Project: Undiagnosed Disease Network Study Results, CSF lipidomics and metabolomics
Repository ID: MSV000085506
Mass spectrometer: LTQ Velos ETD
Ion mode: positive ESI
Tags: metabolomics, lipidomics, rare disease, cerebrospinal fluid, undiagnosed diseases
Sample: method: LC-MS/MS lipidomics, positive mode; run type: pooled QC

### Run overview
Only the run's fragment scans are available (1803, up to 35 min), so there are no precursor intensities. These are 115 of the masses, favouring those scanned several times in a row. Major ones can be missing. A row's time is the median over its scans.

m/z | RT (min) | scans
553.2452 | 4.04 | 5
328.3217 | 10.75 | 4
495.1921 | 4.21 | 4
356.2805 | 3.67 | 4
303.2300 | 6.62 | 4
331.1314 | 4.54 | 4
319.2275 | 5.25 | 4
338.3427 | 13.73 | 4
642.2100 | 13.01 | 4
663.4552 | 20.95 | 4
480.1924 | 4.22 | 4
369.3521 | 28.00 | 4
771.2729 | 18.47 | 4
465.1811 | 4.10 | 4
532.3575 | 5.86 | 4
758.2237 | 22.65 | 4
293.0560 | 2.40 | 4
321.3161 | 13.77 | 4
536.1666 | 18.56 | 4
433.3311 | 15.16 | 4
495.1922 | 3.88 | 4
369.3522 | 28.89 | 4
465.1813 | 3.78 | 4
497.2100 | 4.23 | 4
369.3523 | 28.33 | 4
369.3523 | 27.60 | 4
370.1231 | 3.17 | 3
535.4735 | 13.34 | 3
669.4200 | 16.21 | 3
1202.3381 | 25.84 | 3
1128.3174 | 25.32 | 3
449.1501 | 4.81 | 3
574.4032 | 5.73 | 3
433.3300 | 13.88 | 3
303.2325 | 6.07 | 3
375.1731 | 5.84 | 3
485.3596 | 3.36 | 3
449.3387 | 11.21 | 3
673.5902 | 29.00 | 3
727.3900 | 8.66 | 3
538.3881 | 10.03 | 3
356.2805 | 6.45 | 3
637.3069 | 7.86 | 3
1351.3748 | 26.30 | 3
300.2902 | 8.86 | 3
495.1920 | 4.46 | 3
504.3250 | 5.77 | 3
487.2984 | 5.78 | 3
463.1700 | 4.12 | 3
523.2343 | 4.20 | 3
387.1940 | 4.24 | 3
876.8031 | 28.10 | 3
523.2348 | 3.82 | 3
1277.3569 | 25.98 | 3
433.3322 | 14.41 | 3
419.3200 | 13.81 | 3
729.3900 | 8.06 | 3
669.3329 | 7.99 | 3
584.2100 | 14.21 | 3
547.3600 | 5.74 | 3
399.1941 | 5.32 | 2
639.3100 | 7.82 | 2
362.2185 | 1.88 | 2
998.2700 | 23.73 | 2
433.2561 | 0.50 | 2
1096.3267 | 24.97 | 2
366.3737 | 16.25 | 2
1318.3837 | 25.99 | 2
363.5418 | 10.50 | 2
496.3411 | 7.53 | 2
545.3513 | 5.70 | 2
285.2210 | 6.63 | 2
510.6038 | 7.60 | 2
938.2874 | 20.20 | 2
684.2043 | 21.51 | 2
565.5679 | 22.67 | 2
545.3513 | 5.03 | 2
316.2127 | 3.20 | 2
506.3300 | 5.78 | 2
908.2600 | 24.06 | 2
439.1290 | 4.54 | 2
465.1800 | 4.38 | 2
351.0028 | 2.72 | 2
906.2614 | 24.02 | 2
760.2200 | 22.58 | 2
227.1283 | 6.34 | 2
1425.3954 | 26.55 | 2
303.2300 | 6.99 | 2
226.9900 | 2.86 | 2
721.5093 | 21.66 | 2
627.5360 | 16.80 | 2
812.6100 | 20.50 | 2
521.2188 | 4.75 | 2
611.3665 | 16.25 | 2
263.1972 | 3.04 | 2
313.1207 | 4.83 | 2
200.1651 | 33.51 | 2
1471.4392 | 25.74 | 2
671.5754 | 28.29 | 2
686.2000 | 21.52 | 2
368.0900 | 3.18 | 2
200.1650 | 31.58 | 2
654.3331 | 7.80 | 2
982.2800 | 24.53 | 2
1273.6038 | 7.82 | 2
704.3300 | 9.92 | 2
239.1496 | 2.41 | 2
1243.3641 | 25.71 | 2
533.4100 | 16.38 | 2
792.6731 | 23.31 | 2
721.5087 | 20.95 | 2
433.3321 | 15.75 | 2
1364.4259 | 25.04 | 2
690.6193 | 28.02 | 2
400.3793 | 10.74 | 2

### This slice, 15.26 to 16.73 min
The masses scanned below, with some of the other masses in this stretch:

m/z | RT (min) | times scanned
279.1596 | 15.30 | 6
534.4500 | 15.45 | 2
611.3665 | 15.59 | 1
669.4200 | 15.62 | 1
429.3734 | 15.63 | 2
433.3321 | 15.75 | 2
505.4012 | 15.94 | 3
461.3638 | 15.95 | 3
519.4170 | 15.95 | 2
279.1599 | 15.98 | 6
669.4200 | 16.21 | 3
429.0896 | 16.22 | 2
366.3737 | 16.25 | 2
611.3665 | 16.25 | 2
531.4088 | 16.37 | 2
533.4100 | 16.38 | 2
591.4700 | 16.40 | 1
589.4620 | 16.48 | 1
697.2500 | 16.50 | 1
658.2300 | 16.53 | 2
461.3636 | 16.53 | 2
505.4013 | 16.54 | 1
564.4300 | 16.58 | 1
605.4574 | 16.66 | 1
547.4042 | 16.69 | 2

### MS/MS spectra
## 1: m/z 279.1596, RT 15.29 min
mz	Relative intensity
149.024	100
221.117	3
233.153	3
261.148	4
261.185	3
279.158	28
Likely formula C16H22O4 ([M+H]+, ion C16H23O4+).
Peak formulas, by exact mass: 279.158 C16H23O4+ precursor; 149.024 C8H5O3+

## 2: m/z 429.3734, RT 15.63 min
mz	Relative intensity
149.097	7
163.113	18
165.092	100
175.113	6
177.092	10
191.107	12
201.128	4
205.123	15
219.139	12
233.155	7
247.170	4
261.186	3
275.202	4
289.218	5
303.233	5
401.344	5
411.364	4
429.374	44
Composition C29H49O2+; not identified further.
Peak formulas, by exact mass: 429.374 C29H49O2+ precursor; 401.344 C27H45O2+; 303.233 C20H31O2+; 289.218 C19H29O2+; 275.202 C18H27O2+; 247.170 C16H23O2+; 233.155 C15H21O2+; 219.139 C14H19O2+; 205.123 C13H17O2+; 191.107 C12H15O2+; 177.092 C11H13O2+; 175.113 C12H15O+; 165.092 C10H13O2+; 163.113 C11H15O+; 149.097 C10H13O+

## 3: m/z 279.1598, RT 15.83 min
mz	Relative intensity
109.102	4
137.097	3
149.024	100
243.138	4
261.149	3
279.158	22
Likely formula C16H22O4 ([M+H]+, ion C16H23O4+). Likely class: Benzene and substituted derivatives.
Peak formulas, by exact mass: 279.158 C16H23O4+ precursor; 243.138 C16H19O2+; 149.024 C8H5O3+

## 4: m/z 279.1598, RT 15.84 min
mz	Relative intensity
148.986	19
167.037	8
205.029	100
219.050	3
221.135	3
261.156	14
Composition C16H23O4+; not identified further. This scan alone may not settle the call. Some main peaks are unassigned, so the spectrum may be mixed.

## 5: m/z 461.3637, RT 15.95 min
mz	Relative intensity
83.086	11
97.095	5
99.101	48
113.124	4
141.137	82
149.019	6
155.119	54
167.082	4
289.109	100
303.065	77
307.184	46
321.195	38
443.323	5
Composition C29H49O4+; not identified further. This scan alone may not settle the call. Some main peaks are unassigned, so the spectrum may be mixed.

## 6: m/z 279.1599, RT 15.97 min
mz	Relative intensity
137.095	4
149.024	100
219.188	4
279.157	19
[M+H]+ of C16H22O4; a weak lead is Dibutyl phthalate, CCCCOC(=O)c1ccccc1C(=O)OCCCC or something close to it.
Peak formulas, by exact mass: 279.157 C16H23O4+ precursor; 149.024 C8H5O3+

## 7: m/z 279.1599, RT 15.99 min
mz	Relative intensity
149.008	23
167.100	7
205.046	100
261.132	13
Composition C16H23O4+; not identified further. This scan alone may not settle the call. Some main peaks are unassigned, so the spectrum may be mixed.

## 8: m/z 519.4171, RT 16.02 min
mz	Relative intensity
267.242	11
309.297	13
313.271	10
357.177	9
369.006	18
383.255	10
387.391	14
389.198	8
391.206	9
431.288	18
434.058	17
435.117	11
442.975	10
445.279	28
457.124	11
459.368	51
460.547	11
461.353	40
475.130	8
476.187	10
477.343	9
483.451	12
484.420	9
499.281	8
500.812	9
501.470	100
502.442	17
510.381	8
Tentative composition C31H55N2O4+. This scan alone may not settle the call.

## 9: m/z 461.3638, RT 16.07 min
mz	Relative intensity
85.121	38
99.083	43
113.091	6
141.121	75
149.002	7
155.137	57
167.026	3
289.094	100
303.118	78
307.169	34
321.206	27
Composition C29H49O4+; not identified further. This scan alone may not settle the call. Some main peaks are unassigned, so the spectrum may be mixed.

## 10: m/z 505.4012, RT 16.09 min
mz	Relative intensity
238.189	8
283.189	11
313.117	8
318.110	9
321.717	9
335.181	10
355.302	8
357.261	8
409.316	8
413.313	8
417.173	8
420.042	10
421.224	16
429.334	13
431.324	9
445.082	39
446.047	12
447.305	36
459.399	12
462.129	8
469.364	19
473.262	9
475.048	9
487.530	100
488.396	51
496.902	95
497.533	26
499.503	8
Tentative composition C30H53N2O4+. This scan alone may not settle the call.

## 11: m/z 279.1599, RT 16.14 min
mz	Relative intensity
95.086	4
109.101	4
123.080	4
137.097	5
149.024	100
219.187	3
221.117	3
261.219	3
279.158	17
[M+H]+ of C16H22O4; a weak lead is Dibutyl phthalate, CCCCOC(=O)c1ccccc1C(=O)OCCCC or something close to it.
Peak formulas, by exact mass: 279.158 C16H23O4+ precursor; 149.024 C8H5O3+; 137.097 C9H13O+; 123.080 C8H11O+; 109.101 C8H13+; 95.086 C7H11+

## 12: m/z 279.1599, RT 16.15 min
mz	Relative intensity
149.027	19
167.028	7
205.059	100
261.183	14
Composition C16H23O4+; not identified further. This scan alone may not settle the call. Some main peaks are unassigned, so the spectrum may be mixed.

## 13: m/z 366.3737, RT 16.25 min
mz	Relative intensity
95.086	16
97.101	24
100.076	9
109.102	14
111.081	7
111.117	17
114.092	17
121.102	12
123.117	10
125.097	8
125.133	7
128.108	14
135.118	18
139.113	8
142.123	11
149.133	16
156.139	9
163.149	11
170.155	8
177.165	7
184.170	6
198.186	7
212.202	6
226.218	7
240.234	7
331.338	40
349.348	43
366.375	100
Likely formula C24H47NO ([M+H]+, ion C24H48NO+).
Peak formulas, by exact mass: 366.375 C24H48NO+ precursor; 349.348 C24H45O+; 331.338 C24H43+; 240.234 C15H30NO+; 226.218 C14H28NO+; 212.202 C13H26NO+; 198.186 C12H24NO+; 184.170 C11H22NO+; 177.165 C13H21+; 170.155 C10H20NO+; 163.149 C12H19+; 156.139 C9H18NO+; 149.133 C11H17+; 142.123 C8H16NO+; 139.113 C9H15O+; 135.118 C10H15+; 128.108 C7H14NO+; 125.133 C9H17+; 125.097 C8H13O+; 123.117 C9H15+; 121.102 C9H13+; 114.092 C6H12NO+; 111.117 C8H15+; 111.081 C7H11O+; 109.102 C8H13+; 100.076 C5H10NO+; 97.101 C7H13+; 95.086 C7H11+

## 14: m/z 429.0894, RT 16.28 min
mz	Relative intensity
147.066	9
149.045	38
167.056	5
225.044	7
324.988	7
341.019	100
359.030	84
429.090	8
Reads as siloxane background ion.

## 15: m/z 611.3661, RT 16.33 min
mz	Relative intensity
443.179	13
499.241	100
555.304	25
Tentative composition C40H52O3P+.
Peak formulas, by exact mass: 555.304 C36H44O3P+; 499.241 C32H36O3P+; 443.179 C28H28O3P+
Possible structures for C40H51O3P [M+H]+ (probability): CC(C)(C)c1ccc(OP(Oc2ccc(-c3ccccc3)cc2)Oc2ccc(C(C)(C)C)cc2C(C)(C)C)c(C(C)(C)C)c1 (in silico): 10%; not listed: 90%

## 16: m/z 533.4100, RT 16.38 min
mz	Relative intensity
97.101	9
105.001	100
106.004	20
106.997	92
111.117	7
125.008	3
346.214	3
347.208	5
By mass alone: 111.117 C8H15+, 97.101 C7H13+. No formula scored well. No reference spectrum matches.

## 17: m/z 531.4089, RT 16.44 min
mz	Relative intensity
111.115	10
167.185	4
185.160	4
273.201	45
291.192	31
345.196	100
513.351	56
Tentative composition C30H59O5S+. This scan alone may not settle the call. Some main peaks are unassigned, so the spectrum may be mixed.

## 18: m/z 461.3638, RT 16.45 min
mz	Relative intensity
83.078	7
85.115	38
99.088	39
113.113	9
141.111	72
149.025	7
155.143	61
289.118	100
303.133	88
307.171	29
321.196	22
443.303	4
Tentative composition C29H49O4+. This scan alone may not settle the call. Some main peaks are unassigned, so the spectrum may be mixed.

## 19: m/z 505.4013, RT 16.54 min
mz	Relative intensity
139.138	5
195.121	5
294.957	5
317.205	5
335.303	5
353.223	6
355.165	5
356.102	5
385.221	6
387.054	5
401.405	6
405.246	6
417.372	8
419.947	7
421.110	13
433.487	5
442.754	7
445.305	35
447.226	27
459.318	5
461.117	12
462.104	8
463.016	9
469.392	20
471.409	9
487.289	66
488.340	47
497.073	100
Tentative composition C30H53N2O4+. This scan alone may not settle the call.

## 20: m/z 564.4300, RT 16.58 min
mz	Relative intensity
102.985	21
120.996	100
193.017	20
Likely formula C30H58O6S ([M+NH4]+, ion C30H62NO6S+).
Peak formulas, by exact mass: 193.017 C6H9O5S+; 120.996 C3H5O3S+; 102.985 C3H3O2S+
Possible structures for C30H58O6S [M+NH4]+ (probability): Propanoic acid, 3,3'-sulfonylbis-, didodecyl ester, CCCCCCCCCCCCOC(=O)CCS(=O)(=O)CCC(=O)OCCCCCCCCCCCC: 46%; not listed: 54%

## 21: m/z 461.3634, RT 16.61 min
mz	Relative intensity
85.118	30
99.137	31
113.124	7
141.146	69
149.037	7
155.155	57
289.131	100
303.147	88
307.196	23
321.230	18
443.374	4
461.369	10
Composition C29H49O4+; not identified further. This scan alone may not settle the call. Some main peaks are unassigned, so the spectrum may be mixed.

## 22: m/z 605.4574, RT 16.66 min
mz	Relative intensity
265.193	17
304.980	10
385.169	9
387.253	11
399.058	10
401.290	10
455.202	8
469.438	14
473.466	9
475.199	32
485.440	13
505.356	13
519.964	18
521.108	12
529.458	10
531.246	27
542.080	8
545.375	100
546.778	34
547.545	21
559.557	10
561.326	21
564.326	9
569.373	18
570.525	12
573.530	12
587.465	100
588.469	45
Tentative composition C32H65N2O6S+. Another ion of the same compound would help confirm this.

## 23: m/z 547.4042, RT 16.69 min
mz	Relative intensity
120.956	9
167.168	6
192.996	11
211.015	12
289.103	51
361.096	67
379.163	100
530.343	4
Tentative composition C30H59O6S+. This scan alone may not settle the call. Some main peaks are unassigned, so the spectrum may be mixed.

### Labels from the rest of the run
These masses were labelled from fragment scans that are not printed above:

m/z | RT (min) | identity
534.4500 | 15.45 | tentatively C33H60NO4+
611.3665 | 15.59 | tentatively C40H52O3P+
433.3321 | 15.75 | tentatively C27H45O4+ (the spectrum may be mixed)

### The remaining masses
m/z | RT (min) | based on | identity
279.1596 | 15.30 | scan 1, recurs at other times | probably C16H22O4 [M+H]+ (perhaps background, or a peak's tail)
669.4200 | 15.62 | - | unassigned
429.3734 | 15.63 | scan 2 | C29H49O2+
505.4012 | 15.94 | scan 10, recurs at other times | tentatively C30H53N2O4+ (perhaps background, or a peak's tail)
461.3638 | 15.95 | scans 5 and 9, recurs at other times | probably C29H49O4+ (the spectrum may be mixed) (perhaps background, or a peak's tail)
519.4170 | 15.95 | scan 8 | tentatively C31H55N2O4+
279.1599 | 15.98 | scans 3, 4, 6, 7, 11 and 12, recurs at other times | tentatively Dibutyl phthalate or an isomer, C16H22O4 [M+H]+, usually a lab contaminant (perhaps background, or a peak's tail)
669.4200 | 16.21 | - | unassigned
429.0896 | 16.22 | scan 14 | probably a siloxane background ion
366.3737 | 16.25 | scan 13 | probably C24H47NO [M+H]+
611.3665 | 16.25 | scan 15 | tentatively C40H52O3P+
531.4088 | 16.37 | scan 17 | tentatively C30H59O5S+ (the spectrum may be mixed)
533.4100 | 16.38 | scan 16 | unassigned
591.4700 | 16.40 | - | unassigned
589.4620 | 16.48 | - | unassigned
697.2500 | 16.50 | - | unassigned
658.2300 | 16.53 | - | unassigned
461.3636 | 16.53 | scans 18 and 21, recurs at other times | tentatively C29H49O4+ (the spectrum may be mixed) (perhaps background, or a peak's tail)
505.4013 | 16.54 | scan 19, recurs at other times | tentatively C30H53N2O4+ (perhaps background, or a peak's tail)
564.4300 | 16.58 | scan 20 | probably C30H58O6S [M+NH4]+
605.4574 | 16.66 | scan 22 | tentatively C32H65N2O6S+
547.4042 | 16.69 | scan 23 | tentatively C30H59O6S+ (the spectrum may be mixed)